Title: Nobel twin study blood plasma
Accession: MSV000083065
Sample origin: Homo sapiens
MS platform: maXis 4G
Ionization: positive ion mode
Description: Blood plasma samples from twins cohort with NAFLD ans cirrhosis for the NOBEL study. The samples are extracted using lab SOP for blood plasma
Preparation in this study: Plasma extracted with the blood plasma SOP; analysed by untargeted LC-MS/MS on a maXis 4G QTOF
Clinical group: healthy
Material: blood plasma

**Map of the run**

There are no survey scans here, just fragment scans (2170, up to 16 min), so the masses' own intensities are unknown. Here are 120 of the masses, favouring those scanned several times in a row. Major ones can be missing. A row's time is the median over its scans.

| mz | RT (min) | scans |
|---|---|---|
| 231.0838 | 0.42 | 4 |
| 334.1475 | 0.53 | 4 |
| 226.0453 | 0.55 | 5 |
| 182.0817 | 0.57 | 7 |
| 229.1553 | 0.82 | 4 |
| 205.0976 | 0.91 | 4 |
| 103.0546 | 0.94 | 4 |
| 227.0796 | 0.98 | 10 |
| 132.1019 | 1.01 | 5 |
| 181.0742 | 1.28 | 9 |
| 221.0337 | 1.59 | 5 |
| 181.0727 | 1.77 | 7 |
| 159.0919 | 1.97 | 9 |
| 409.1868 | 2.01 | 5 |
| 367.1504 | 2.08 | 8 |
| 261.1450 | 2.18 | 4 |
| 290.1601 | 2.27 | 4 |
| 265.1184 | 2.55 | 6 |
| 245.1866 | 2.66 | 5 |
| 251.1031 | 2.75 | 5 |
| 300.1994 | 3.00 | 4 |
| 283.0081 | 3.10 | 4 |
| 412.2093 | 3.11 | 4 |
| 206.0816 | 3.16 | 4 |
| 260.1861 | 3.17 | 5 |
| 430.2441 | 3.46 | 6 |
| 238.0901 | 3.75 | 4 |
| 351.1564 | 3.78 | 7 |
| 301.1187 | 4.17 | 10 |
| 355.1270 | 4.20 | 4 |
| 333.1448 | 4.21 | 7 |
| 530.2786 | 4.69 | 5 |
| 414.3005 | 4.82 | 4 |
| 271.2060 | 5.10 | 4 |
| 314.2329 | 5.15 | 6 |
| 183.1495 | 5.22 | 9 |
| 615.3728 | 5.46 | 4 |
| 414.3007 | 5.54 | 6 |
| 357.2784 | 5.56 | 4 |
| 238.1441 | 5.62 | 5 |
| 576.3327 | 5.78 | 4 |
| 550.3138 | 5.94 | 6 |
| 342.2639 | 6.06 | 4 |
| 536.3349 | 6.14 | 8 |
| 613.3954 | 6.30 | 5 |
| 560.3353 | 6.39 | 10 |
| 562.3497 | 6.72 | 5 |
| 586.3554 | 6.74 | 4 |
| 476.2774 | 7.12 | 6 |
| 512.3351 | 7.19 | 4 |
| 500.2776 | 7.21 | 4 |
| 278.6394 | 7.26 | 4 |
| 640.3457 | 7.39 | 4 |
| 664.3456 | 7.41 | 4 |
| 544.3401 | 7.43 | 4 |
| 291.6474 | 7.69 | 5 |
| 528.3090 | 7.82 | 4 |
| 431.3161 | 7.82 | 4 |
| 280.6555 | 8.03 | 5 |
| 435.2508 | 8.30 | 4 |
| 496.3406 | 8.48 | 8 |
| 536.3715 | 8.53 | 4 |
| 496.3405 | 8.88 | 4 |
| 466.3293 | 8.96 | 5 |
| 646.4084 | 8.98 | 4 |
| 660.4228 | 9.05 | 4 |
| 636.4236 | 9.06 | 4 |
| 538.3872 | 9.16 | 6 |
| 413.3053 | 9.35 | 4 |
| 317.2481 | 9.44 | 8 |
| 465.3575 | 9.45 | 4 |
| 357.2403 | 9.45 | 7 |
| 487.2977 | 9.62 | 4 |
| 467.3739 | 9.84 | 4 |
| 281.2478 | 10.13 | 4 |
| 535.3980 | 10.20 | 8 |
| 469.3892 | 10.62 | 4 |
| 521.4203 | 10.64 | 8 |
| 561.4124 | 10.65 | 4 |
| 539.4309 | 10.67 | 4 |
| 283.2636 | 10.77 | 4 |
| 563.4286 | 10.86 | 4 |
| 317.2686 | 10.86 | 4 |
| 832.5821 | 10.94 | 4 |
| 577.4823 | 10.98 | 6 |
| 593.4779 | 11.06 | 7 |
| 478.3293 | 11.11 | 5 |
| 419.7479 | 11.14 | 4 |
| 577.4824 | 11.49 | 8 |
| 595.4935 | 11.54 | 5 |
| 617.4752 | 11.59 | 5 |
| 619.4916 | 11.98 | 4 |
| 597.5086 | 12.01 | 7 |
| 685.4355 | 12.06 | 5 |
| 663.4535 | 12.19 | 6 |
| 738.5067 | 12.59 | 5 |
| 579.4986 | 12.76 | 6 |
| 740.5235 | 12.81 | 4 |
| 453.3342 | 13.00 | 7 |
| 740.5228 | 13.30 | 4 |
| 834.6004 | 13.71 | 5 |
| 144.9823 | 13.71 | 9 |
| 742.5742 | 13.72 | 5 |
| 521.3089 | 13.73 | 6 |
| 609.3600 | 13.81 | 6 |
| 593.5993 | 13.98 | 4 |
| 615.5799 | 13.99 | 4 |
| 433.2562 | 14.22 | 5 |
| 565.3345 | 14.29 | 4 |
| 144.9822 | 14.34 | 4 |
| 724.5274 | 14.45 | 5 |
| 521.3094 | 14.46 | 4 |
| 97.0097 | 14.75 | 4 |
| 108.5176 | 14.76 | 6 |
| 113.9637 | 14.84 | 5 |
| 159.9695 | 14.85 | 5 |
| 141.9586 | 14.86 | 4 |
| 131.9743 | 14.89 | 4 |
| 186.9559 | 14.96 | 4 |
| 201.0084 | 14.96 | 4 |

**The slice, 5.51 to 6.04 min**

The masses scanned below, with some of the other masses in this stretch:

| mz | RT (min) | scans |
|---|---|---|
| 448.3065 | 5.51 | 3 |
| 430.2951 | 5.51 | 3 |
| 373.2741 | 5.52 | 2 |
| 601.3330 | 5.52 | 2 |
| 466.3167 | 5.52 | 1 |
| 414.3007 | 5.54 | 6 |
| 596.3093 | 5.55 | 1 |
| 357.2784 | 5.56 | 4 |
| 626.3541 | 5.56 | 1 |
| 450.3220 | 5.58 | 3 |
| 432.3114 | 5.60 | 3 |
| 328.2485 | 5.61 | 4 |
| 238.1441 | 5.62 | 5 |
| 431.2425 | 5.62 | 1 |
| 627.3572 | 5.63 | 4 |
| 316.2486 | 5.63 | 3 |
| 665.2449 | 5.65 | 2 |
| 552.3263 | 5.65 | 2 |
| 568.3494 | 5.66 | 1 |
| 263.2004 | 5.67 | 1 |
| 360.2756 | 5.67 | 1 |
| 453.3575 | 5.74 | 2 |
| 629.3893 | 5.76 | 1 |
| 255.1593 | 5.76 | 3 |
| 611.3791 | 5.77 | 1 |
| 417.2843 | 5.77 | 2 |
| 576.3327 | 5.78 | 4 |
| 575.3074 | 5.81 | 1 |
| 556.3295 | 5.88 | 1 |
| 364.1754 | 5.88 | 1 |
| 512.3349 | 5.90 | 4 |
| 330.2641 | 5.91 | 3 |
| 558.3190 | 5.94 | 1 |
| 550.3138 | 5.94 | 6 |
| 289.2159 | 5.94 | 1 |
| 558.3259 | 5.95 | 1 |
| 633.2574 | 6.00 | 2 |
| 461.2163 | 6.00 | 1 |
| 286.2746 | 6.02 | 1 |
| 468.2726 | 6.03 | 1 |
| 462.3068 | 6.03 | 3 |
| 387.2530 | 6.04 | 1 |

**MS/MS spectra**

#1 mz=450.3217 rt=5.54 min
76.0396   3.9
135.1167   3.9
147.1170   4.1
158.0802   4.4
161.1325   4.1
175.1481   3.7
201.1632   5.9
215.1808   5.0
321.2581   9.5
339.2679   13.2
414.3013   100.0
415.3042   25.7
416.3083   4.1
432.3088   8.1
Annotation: C26H43NO5, seen as [M+H]+. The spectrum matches Glycoursodeoxycholic acid, C(=O)(O)CNC(=O)CCC(C)C1CCC2C3C(O)CC4CC(O)CCC4(C)C3CCC12C (MSI level 2). Alternative with the same formula: glycodeoxycholic acid (CC(CCC(=O)NCC(=O)O)C1CCC2C3CCC4CC(O)CCC4(C)C3CC(O)C12C). (Steroids and steroid derivatives)

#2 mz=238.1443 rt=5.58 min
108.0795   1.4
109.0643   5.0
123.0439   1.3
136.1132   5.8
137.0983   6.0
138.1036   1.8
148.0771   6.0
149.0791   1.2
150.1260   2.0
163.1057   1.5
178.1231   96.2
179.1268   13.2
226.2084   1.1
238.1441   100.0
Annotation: C13H20NO3+; most likely C13H19NO3 as [M+H]+. No structure assigned. This scan alone may not settle the call.

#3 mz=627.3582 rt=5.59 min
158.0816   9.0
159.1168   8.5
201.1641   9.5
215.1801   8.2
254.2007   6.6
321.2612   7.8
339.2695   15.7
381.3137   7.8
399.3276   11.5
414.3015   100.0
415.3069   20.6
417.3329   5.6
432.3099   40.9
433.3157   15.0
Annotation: C32H52NO11+; most likely C32H51NO11 as [M+H]+. No structure assigned. Class: Steroids and steroid derivatives. The selected precursor is its M+1 isotope peak.

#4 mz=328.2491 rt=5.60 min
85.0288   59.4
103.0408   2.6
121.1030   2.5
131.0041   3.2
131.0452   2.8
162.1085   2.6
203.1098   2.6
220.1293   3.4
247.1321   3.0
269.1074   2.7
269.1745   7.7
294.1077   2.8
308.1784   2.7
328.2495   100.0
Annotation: Fragment formulas: 269.1745 C15H25O4+, 85.0288 C4H5O2+. Ion formula probably C18H34NO4+.

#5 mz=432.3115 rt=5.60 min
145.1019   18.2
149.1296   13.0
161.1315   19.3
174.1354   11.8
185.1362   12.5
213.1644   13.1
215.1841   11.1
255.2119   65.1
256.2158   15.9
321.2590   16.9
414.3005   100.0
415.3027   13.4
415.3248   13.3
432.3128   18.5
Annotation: Elutes with scan 1, and the two masses fit one molecule, C26H43NO5, as [M+H]+ there and [M+H-H2O]+ here. That would make the ion C26H42NO4+.

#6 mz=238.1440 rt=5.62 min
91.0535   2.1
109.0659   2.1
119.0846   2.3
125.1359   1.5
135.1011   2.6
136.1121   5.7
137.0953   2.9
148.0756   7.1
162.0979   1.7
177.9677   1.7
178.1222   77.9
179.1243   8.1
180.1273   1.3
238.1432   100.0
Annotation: C13H20NO3+; most likely C13H19NO3 as [M+H]+. No structure assigned. This scan alone may not settle the call.

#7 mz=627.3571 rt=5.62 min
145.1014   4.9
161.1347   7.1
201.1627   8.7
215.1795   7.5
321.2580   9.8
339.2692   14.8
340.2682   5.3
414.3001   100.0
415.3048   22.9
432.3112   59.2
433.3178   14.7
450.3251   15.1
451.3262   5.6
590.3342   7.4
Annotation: C32H52NO11+; most likely C32H51NO11 as [M+H]+. No structure assigned. Class: Steroids and steroid derivatives. The selected precursor is its M+1 isotope peak.

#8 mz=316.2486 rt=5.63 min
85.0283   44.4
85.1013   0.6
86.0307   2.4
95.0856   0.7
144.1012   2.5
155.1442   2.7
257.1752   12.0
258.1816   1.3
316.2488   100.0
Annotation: Fragment formulas: 257.1752 C14H25O4+, 85.0283 C4H5O2+. Level 3: CAR 10:0 | C17H33NO4 | [M+H]+. The spectrum gives chain length, not branching or attachment site.

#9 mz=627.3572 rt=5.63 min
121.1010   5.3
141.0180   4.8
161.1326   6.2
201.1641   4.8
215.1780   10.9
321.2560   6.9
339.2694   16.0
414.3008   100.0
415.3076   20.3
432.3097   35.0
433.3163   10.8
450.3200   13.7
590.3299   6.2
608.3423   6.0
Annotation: C32H52NO11+; most likely C32H51NO11 as [M+H]+. No structure assigned. Class: Steroids and steroid derivatives. The selected precursor is its M+1 isotope peak.

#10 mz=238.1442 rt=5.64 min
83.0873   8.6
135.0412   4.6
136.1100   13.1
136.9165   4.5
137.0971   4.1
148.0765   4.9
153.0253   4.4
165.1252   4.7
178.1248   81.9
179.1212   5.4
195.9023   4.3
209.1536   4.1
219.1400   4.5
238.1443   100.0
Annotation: Composition C13H20NO3+; not identified further. This scan alone may not settle the call.

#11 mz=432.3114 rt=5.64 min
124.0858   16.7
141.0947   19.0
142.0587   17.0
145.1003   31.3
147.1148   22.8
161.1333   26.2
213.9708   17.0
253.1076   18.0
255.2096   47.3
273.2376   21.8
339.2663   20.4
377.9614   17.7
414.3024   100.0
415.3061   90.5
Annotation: Comes out with scan 1, and the two masses fit one molecule, C26H43NO5, as [M+H]+ there and [M+H-H2O]+ here. That would make the ion C26H42NO4+.

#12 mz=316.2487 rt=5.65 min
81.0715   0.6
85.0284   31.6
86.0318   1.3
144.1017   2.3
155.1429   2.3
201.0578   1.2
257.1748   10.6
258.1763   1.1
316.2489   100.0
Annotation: Assigned ions: 257.1748 C14H25O4+, 155.1429 C10H19O+, 144.1017 C7H14NO2+, 85.0284 C4H5O2+. [M+H]+ of CAR 10:0, C17H33NO4 (rule-based lipid annotation). Branching and the place of the chain on the backbone are not determined.

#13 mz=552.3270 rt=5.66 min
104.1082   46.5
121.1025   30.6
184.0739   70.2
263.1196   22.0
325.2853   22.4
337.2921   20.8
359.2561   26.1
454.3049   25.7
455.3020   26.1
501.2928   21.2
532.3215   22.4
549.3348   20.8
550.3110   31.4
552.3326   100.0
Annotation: Mass differences fit HF to 532.3215.

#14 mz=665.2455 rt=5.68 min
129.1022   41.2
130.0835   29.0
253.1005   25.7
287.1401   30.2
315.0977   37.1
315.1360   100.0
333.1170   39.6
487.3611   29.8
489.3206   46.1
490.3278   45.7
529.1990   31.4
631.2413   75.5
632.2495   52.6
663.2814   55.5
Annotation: By mass alone: 129.1022 C6H13N2O+.

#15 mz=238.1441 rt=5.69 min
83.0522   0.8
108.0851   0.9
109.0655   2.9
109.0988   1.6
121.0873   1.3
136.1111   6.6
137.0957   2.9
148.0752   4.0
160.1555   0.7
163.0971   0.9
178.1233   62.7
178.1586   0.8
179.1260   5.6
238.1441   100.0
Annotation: C13H20NO3+; most likely C13H19NO3 as [M+H]+. No structure assigned.

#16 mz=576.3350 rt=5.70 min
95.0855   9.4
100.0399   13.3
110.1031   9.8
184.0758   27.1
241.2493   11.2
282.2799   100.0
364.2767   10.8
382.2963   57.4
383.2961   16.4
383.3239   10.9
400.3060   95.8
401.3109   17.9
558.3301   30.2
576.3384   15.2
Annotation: By mass alone: 100.0399 C4H6NO2+, 95.0855 C7H11+.

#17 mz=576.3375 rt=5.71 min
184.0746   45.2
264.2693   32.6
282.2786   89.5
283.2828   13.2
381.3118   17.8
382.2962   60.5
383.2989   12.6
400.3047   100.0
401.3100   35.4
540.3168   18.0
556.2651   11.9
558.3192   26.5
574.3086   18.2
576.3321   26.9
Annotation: Mass differences fit 2 H2O to 540.3168, C6H8O6 to 400.3047.

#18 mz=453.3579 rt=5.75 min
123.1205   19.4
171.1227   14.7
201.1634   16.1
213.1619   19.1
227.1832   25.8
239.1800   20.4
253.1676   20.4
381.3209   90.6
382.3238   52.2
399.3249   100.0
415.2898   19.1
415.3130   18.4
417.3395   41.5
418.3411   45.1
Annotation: Fragment formulas: 399.3249 C27H43O2+, 239.1800 C18H23+, 201.1634 C15H21+. Composition C27H49O5+; not identified further. Much of the strong signal is not assigned to this ion.

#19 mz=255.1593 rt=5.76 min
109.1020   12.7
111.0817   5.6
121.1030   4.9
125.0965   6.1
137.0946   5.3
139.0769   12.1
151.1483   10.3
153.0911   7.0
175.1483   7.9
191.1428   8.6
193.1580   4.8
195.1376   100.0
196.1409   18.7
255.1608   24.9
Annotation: C14H23O4+; most likely C14H22O4 as [M+H]+. No structure assigned.

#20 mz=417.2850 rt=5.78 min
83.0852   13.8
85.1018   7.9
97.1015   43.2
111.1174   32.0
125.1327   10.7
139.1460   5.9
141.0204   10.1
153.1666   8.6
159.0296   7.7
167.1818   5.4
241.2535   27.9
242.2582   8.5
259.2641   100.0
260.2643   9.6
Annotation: Assigned ions: 259.2641 C16H35O2+, 111.1174 C8H15+, 97.1015 C7H13+. Ion formula probably C22H41O7+.

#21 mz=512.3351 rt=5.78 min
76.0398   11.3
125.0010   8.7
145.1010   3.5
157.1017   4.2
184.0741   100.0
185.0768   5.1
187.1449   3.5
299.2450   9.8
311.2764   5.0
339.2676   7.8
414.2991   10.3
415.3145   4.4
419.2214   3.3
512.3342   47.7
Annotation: C24H51NO8P+; most likely C24H50NO8P as [M+H]+. No structure assigned. Class: Glycerophospholipids.

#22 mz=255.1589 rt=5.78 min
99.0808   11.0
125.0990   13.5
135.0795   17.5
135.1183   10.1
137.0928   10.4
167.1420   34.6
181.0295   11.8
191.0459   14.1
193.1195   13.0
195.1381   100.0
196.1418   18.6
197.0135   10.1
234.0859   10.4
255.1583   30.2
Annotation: Ion formula probably C14H23O4+.

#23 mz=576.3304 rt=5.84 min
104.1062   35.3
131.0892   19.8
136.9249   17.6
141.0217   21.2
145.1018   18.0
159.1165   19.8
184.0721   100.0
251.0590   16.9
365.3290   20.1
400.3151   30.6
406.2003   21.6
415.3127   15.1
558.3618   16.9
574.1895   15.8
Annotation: Ion formula probably C28H51NO9P+. This scan alone may not settle the call.

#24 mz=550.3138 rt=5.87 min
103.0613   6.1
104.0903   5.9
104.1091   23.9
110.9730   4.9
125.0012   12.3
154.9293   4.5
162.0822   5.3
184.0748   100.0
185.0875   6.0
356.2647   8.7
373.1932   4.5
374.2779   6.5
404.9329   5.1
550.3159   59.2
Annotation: Ion formula probably C26H49NO9P+. Class: Glycerophospholipids.

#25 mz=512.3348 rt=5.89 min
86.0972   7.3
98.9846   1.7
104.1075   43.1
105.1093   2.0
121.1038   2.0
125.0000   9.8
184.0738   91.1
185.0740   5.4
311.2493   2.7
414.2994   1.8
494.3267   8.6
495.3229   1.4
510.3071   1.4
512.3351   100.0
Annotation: Tentatively the lipid LPC 16:0;O (C24H50NO8P, [M+H]+).

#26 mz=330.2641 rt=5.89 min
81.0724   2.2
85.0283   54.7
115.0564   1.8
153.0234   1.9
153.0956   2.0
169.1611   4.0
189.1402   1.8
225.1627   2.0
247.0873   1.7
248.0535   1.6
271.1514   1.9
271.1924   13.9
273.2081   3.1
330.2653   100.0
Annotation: Composition C18H36NO4+; not identified further. This scan alone may not settle the call.

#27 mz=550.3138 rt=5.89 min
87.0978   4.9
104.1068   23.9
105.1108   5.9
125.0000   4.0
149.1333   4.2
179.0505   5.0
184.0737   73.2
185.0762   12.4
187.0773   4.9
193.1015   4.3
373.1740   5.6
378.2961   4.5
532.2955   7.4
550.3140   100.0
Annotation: Peaks explained: 184.0737 C5H15NO4P+, 104.1068 C5H14NO+. Ion formula probably C26H49NO9P+. Class: Glycerophospholipids.

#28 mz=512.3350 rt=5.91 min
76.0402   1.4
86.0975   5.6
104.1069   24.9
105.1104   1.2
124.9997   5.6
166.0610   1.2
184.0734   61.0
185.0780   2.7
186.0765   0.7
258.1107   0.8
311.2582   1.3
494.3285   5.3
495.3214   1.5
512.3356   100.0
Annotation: Tentatively the lipid LPC 16:0;O (C24H50NO8P, [M+H]+).

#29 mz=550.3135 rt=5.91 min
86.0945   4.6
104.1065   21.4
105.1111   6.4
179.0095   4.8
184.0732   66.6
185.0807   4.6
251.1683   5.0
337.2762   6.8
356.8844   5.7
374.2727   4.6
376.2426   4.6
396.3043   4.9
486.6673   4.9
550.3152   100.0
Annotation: Ion formula probably C26H49NO9P+. Class: Glycerophospholipids.

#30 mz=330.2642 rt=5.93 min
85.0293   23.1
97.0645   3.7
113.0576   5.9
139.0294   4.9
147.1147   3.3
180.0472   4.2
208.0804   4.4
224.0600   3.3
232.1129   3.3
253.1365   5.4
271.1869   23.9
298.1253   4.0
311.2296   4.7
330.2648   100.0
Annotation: Ion formula probably C18H36NO4+.

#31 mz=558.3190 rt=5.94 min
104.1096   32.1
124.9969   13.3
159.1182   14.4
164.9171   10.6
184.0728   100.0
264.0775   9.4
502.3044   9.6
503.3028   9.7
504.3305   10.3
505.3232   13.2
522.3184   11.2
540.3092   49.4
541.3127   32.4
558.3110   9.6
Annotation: Assigned ions: 540.3092 C28H47NO7P+, 264.0775 C13H15NO3P+, 184.0728 C5H15NO4P+. Composition C28H49NO8P+; not identified further.

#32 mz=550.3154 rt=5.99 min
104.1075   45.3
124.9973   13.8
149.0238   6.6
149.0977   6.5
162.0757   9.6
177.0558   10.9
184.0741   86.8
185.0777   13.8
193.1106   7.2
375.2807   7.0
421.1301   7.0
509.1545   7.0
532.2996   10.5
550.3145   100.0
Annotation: Ion formula probably C26H49NO9P+.

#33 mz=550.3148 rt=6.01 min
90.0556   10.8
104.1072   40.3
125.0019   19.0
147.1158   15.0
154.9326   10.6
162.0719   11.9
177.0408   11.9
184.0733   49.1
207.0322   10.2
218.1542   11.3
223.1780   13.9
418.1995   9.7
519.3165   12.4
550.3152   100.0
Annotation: Ion formula probably C26H49NO9P+. Class: Glycerophospholipids.

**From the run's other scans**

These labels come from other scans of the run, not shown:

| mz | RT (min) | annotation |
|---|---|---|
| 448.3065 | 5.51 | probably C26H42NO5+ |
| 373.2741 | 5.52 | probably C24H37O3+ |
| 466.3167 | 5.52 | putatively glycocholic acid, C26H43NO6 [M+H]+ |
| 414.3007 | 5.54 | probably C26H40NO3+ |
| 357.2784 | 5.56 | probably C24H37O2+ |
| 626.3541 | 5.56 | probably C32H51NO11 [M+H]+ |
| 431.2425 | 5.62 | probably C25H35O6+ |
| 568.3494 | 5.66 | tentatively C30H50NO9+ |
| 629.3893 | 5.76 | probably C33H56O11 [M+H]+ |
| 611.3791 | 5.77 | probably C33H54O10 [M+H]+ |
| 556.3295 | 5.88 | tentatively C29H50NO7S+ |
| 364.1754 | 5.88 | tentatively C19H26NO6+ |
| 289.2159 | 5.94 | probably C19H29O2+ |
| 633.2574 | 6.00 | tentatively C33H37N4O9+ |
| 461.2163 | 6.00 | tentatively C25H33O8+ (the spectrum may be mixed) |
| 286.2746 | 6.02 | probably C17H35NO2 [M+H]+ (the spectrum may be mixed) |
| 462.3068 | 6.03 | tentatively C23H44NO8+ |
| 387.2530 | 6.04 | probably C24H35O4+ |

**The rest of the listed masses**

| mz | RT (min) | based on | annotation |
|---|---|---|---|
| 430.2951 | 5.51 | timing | probably [M+H-2H2O]+ of the molecule that gives 466.3167 (putatively glycocholic acid) |
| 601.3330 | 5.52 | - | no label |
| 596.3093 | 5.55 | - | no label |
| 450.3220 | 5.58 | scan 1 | putatively Glycoursodeoxycholic acid or an isomer, C26H43NO5 [M+H]+ |
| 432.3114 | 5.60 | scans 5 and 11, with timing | probably [M+H-H2O]+ of the molecule that gives 450.3220 (putatively Glycoursodeoxycholic acid or an isomer) |
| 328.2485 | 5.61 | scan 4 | tentatively C18H34NO4+ |
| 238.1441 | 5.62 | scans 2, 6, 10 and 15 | probably C13H19NO3 [M+H]+ |
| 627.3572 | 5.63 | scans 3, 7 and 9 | perhaps an isotope peak of C32H52NO11+ |
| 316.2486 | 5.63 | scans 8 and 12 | CAR 10:0, C17H33NO4 [M+H]+ |
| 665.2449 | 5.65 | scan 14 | no label |
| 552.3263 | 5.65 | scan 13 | no label |
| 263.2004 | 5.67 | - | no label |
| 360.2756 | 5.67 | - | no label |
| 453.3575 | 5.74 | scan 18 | probably C27H49O5+ (the spectrum may be mixed) |
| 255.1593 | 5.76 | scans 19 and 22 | probably C14H22O4 [M+H]+ |
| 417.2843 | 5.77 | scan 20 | tentatively C22H41O7+ |
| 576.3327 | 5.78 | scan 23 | tentatively C28H51NO9P+ |
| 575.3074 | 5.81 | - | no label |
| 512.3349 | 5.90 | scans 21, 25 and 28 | tentatively LPC 16:0;O, C24H50NO8P [M+H]+ |
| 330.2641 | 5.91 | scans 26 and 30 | probably C18H36NO4+ |
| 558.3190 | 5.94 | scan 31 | C28H49NO8P+ |
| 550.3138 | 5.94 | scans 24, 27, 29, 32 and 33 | tentatively C26H49NO9P+ |
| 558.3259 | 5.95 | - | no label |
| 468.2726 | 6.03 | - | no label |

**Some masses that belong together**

- At 5.52 min, 2 masses probably come from one molecule, putatively glycocholic acid (C26H43NO6): 466.3167 [M+H]+ and 430.2951 [M+H-2H2O]+.
- At 5.58 min, 2 masses probably come from one molecule, putatively Glycoursodeoxycholic acid or an isomer (C26H43NO5): 450.3220 [M+H]+ and 432.3114 [M+H-H2O]+.